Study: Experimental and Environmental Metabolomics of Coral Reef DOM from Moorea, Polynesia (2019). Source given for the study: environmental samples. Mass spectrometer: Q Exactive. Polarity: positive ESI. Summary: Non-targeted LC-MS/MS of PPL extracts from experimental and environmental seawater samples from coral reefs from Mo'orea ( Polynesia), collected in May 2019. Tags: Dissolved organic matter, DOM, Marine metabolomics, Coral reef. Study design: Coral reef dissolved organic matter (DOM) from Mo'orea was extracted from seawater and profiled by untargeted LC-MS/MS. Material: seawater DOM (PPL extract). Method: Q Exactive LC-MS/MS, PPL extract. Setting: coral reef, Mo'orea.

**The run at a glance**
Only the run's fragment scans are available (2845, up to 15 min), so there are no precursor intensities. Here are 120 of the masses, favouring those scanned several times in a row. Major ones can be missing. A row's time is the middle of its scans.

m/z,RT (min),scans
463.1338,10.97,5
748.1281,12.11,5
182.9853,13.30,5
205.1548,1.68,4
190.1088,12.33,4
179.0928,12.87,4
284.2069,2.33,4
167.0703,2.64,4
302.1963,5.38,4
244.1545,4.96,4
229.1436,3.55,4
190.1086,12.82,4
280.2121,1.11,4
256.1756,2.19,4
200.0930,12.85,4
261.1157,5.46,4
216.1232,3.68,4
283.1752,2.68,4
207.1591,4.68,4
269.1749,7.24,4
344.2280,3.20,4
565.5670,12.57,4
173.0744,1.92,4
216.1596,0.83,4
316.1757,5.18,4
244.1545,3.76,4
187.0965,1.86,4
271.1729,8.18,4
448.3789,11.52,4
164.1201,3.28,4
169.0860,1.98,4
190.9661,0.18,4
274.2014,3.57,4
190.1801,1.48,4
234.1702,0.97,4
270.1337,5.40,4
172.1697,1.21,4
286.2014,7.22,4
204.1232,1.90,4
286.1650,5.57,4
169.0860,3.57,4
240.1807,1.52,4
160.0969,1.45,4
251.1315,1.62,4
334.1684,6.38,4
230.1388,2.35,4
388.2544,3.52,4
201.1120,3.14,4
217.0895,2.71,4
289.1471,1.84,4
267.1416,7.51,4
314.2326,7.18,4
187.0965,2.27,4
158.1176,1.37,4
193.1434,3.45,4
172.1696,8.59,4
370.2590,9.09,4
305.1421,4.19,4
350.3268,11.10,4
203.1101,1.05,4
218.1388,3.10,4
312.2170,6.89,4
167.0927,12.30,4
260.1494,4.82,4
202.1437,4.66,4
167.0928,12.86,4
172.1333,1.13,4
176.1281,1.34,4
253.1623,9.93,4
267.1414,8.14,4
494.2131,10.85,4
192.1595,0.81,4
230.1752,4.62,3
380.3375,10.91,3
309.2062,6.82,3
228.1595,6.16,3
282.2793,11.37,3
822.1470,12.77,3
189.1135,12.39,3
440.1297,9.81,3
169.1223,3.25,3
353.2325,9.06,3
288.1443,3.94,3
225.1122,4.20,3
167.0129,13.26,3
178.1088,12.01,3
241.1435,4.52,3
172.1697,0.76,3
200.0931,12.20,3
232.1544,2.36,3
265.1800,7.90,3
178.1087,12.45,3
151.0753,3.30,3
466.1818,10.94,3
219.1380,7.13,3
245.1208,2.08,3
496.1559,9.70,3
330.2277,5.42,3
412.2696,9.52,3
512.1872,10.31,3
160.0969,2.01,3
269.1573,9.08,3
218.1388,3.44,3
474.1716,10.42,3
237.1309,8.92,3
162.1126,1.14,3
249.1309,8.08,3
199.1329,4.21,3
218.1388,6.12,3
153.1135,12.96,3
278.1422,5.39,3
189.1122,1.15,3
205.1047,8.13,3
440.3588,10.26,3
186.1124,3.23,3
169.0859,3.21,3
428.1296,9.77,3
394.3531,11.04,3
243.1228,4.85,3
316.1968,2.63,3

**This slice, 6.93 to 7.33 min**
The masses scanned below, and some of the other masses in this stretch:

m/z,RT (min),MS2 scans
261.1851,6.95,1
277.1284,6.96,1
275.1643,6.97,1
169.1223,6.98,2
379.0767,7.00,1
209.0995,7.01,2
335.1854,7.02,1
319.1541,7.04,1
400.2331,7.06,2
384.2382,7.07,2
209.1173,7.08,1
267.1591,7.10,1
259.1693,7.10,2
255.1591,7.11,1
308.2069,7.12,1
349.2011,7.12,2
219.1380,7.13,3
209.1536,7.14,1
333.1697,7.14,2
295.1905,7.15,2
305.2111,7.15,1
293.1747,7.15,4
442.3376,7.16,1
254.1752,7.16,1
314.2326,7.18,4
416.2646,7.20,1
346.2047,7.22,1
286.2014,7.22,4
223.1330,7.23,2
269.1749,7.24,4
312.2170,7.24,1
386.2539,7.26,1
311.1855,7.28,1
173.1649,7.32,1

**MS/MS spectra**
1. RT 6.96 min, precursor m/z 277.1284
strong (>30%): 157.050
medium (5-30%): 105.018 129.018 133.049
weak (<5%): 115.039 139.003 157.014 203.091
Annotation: Triethyl citrate, C12H20O7, [M+H]+, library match (level 2). SMILES CCOC(=O)CC(O)(CC(=O)OCC)C(=O)OCC No standard was run, so an isomer is possible.

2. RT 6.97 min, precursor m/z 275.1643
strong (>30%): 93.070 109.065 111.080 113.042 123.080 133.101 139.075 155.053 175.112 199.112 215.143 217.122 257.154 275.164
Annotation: The ion is C17H23O3+.

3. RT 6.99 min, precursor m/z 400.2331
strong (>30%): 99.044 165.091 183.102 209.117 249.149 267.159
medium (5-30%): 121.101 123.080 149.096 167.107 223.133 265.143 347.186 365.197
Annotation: C20H34NO7+; most likely C20H30O7 as [M+NH4]+. No structure assigned.

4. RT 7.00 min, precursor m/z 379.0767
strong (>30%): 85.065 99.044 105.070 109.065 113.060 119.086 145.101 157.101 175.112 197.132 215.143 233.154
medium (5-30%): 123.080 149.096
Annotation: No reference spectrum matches. No formula scored well. Fragments with one fitting formula: 157.101 C12H13+, 119.086 C9H11+, 105.070 C8H9+, 99.044 C5H7O2+, 85.065 C5H9O+.

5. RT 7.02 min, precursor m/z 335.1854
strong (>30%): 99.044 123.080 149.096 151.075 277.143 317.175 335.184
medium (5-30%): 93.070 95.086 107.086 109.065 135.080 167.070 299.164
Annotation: The ion is C19H27O5+. A better scan would help confirm this.

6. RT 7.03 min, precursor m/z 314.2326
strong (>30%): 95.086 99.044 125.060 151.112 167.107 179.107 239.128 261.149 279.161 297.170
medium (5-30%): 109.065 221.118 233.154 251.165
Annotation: C17H32NO4+; most likely C17H28O4 as [M+NH4]+. No structure assigned. A better scan would help confirm this.

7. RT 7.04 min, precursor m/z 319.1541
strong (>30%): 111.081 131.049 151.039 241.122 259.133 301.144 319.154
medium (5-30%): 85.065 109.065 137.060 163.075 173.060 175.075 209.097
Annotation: The ion is C18H23O5+.

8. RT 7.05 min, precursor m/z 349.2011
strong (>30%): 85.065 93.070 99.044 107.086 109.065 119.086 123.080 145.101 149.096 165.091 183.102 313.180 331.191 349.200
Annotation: The ion is C20H29O5+.

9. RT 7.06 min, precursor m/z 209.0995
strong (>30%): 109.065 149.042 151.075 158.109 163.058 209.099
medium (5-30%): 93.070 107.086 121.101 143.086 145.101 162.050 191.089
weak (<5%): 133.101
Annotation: The ion is C12H17OS+.

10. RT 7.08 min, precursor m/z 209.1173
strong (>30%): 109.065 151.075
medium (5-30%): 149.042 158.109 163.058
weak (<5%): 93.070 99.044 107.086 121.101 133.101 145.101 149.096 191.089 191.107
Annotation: The ion is C12H17O3+.

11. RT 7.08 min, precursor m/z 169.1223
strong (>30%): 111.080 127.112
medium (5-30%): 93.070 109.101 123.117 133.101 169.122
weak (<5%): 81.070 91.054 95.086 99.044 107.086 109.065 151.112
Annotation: The ion is C10H17O2+.

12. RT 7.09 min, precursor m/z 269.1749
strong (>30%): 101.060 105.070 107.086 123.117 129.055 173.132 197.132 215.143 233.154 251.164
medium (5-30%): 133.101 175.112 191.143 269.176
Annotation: The ion is C15H25O4+.

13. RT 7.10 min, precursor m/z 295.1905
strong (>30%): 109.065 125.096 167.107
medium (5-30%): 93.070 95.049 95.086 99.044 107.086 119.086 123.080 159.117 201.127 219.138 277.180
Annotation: The ion is C17H27O4+.

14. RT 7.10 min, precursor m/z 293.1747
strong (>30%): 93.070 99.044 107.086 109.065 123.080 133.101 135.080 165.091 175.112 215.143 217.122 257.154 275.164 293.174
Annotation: The ion is C17H25O4+.

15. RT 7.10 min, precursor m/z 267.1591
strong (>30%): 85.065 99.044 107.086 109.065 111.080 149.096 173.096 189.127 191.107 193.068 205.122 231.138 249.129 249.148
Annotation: The ion is C15H23O4+.
Possible structures (probability):
Dihydroartemisinin, CC1CCC2C(C)C(O)OC3OC4(C)CCC1C32OO4 as [M+H-H2O]+ 0.29
CC1=COC2OC3(C)CCC4C(C)CCC1C24OO3 as [M+H]+ 0.14
CC1CCC2C(C)(O)COC3OC4(C)CCC1C32OO4 as [M+H-H2O]+ 0.03
none of these 0.54

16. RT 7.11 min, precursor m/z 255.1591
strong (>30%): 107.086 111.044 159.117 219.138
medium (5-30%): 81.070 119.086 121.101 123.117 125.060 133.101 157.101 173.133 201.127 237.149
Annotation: C14H23O4+; most likely C14H22O4 as [M+H]+. No structure assigned.

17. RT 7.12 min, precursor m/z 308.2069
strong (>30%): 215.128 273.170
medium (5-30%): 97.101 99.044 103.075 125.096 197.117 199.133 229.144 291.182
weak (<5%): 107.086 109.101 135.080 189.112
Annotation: C14H30NO6+; most likely C14H26O6 as [M+NH4]+. No structure assigned.
Possible structures for C14H26O6 [M+NH4]+ (probability):
COCCOCCOC(=O)CCCCCCCC(=O)O (in silico) 0.13
none of these 0.87

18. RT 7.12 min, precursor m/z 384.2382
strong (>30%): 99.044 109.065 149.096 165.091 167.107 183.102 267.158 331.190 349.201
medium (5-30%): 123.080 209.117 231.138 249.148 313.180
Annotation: C20H34NO6+; most likely C20H30O6 as [M+NH4]+. No structure assigned.

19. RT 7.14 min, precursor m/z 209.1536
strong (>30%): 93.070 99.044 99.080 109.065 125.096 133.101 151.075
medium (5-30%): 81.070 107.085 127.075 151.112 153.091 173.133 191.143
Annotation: The ion is C13H21O2+.

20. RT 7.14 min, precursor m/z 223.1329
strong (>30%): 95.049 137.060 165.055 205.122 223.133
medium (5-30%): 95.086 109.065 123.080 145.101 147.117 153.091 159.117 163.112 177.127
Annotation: The ion is C13H19O3+.

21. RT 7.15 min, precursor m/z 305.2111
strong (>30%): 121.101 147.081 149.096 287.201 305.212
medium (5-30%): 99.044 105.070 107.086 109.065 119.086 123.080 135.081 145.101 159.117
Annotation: C19H29O3+; most likely C19H28O3 as [M+H]+. No structure assigned.

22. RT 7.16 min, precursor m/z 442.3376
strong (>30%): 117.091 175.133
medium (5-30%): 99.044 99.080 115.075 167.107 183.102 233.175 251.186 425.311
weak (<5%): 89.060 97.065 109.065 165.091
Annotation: Likely PPG (7), CC(O)COC(C)COC(C)COC(C)COC(C)COC(C)COC(C)CO or a close isomer (C21H44O8, [M+NH4]+).
Possible structures for C21H44O8 [M+NH4]+ (probability):
PPG (7), CC(O)COC(C)COC(C)COC(C)COC(C)COC(C)COC(C)CO 0.44
OCCCOCCCOCCCOCCCOCCCOCCCOCCCO 0.10
CC(O)COCC(C)OCC(C)OCC(C)OCC(C)OCC(C)OCC(C)O 0.07
none of these 0.39

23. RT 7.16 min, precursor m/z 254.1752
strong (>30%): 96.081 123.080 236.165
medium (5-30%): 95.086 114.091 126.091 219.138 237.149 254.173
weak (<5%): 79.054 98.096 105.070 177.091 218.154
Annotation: The ion is C14H24NO3+.

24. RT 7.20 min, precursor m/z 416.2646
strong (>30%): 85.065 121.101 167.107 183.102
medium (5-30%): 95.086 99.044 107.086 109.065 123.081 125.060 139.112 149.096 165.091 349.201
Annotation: C21H38NO7+; most likely C21H34O7 as [M+NH4]+. No structure assigned.

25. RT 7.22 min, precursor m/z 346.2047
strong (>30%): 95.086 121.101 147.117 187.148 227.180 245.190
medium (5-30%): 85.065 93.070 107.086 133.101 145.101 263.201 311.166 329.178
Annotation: C17H32NO4S+; most likely C17H28O4S as [M+NH4]+. No structure assigned.

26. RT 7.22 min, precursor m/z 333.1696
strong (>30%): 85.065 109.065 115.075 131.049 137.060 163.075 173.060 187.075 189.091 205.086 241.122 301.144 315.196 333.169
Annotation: The ion is C19H25O5+.

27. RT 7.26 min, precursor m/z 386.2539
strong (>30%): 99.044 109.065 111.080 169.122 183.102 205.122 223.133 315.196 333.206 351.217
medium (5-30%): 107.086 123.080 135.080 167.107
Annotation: C20H36NO6+; most likely C20H32O6 as [M+NH4]+. No structure assigned.

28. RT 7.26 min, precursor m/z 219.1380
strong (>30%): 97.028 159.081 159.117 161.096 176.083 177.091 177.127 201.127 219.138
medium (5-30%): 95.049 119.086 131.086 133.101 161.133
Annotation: Appears at about the same time as scan 16, and together they fit one molecule, C14H22O4, as [M+H]+ there and [M+H-2H2O]+ here. That would make the ion C14H19O2+.

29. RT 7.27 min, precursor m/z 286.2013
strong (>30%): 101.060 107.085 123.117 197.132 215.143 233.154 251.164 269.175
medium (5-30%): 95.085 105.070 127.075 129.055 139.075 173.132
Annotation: C15H28NO4+; most likely C15H24O4 as [M+NH4]+. No structure assigned.

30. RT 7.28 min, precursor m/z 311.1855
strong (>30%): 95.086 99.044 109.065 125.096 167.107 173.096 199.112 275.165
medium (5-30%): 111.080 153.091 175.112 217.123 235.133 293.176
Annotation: The ion is C17H27O5+.

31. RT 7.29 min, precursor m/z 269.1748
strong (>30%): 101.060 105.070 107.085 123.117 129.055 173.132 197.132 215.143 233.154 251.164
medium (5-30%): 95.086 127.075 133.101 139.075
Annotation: Elutes with scan 29, and together they fit one molecule, C15H24O4, as [M+NH4]+ there and [M+H]+ here. So this ion is probably C15H25O4+.

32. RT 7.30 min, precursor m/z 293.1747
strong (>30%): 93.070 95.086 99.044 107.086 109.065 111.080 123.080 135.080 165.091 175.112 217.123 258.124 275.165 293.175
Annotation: The ion is C17H25O4+.

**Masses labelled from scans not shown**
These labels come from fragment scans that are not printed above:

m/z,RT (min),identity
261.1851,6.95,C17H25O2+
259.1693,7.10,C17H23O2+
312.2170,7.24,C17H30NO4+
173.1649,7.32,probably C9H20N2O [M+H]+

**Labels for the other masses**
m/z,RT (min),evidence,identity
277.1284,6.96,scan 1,"putatively Triethyl citrate, C12H20O7 [M+H]+, usually a lab contaminant"
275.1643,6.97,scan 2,C17H23O3+
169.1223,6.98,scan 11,C10H17O2+
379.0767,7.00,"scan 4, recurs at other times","no label (perhaps background, or a peak's tail)"
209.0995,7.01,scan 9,C12H17OS+
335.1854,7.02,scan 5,probably C19H27O5+
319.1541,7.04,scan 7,C18H23O5+
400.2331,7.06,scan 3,probably C20H30O7 [M+NH4]+
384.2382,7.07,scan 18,probably C20H30O6 [M+NH4]+
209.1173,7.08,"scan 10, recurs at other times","C12H17O3+ (perhaps background, or a peak's tail)"
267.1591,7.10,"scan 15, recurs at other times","C15H23O4+ (perhaps background, or a peak's tail)"
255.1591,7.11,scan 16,probably C14H22O4 [M+H]+
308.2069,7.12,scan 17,probably C14H26O6 [M+NH4]+
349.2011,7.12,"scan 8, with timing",probably [M+H-H2O]+ of the molecule that gives 384.2382 (C20H30O6)
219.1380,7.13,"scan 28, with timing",probably [M+H-2H2O]+ of the molecule that gives 255.1591 (C14H22O4)
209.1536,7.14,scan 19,C13H21O2+
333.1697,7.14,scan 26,C19H25O5+
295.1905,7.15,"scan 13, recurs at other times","C17H27O4+ (perhaps background, or a peak's tail)"
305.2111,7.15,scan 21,probably C19H28O3 [M+H]+
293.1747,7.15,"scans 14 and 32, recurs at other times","C17H25O4+ (perhaps background, or a peak's tail)"
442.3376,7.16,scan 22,"likely PPG (7) or an isomer, C21H44O8 [M+NH4]+, usually a lab contaminant"
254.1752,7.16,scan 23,C14H24NO3+
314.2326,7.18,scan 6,probably C17H28O4 [M+NH4]+
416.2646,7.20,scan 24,probably C21H34O7 [M+NH4]+
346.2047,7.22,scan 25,probably C17H28O4S [M+NH4]+
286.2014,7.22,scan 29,probably C15H24O4 [M+NH4]+
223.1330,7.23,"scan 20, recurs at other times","C13H19O3+ (perhaps background, or a peak's tail)"
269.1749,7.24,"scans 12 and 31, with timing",probably [M+H]+ of the molecule that gives 286.2014 (C15H24O4)
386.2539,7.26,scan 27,probably C20H32O6 [M+NH4]+
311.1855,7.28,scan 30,C17H27O5+

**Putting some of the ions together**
- At 7.07 min, 2 masses probably come from one molecule, C20H30O6: 384.2382 [M+NH4]+ and 349.2011 [M+H-H2O]+.
- At 7.11 min, 2 masses probably come from one molecule, C14H22O4: 255.1591 [M+H]+ and 219.1380 [M+H-2H2O]+.
- At 7.22 min, 2 masses probably come from one molecule, C15H24O4: 286.2014 [M+NH4]+ and 269.1749 [M+H]+.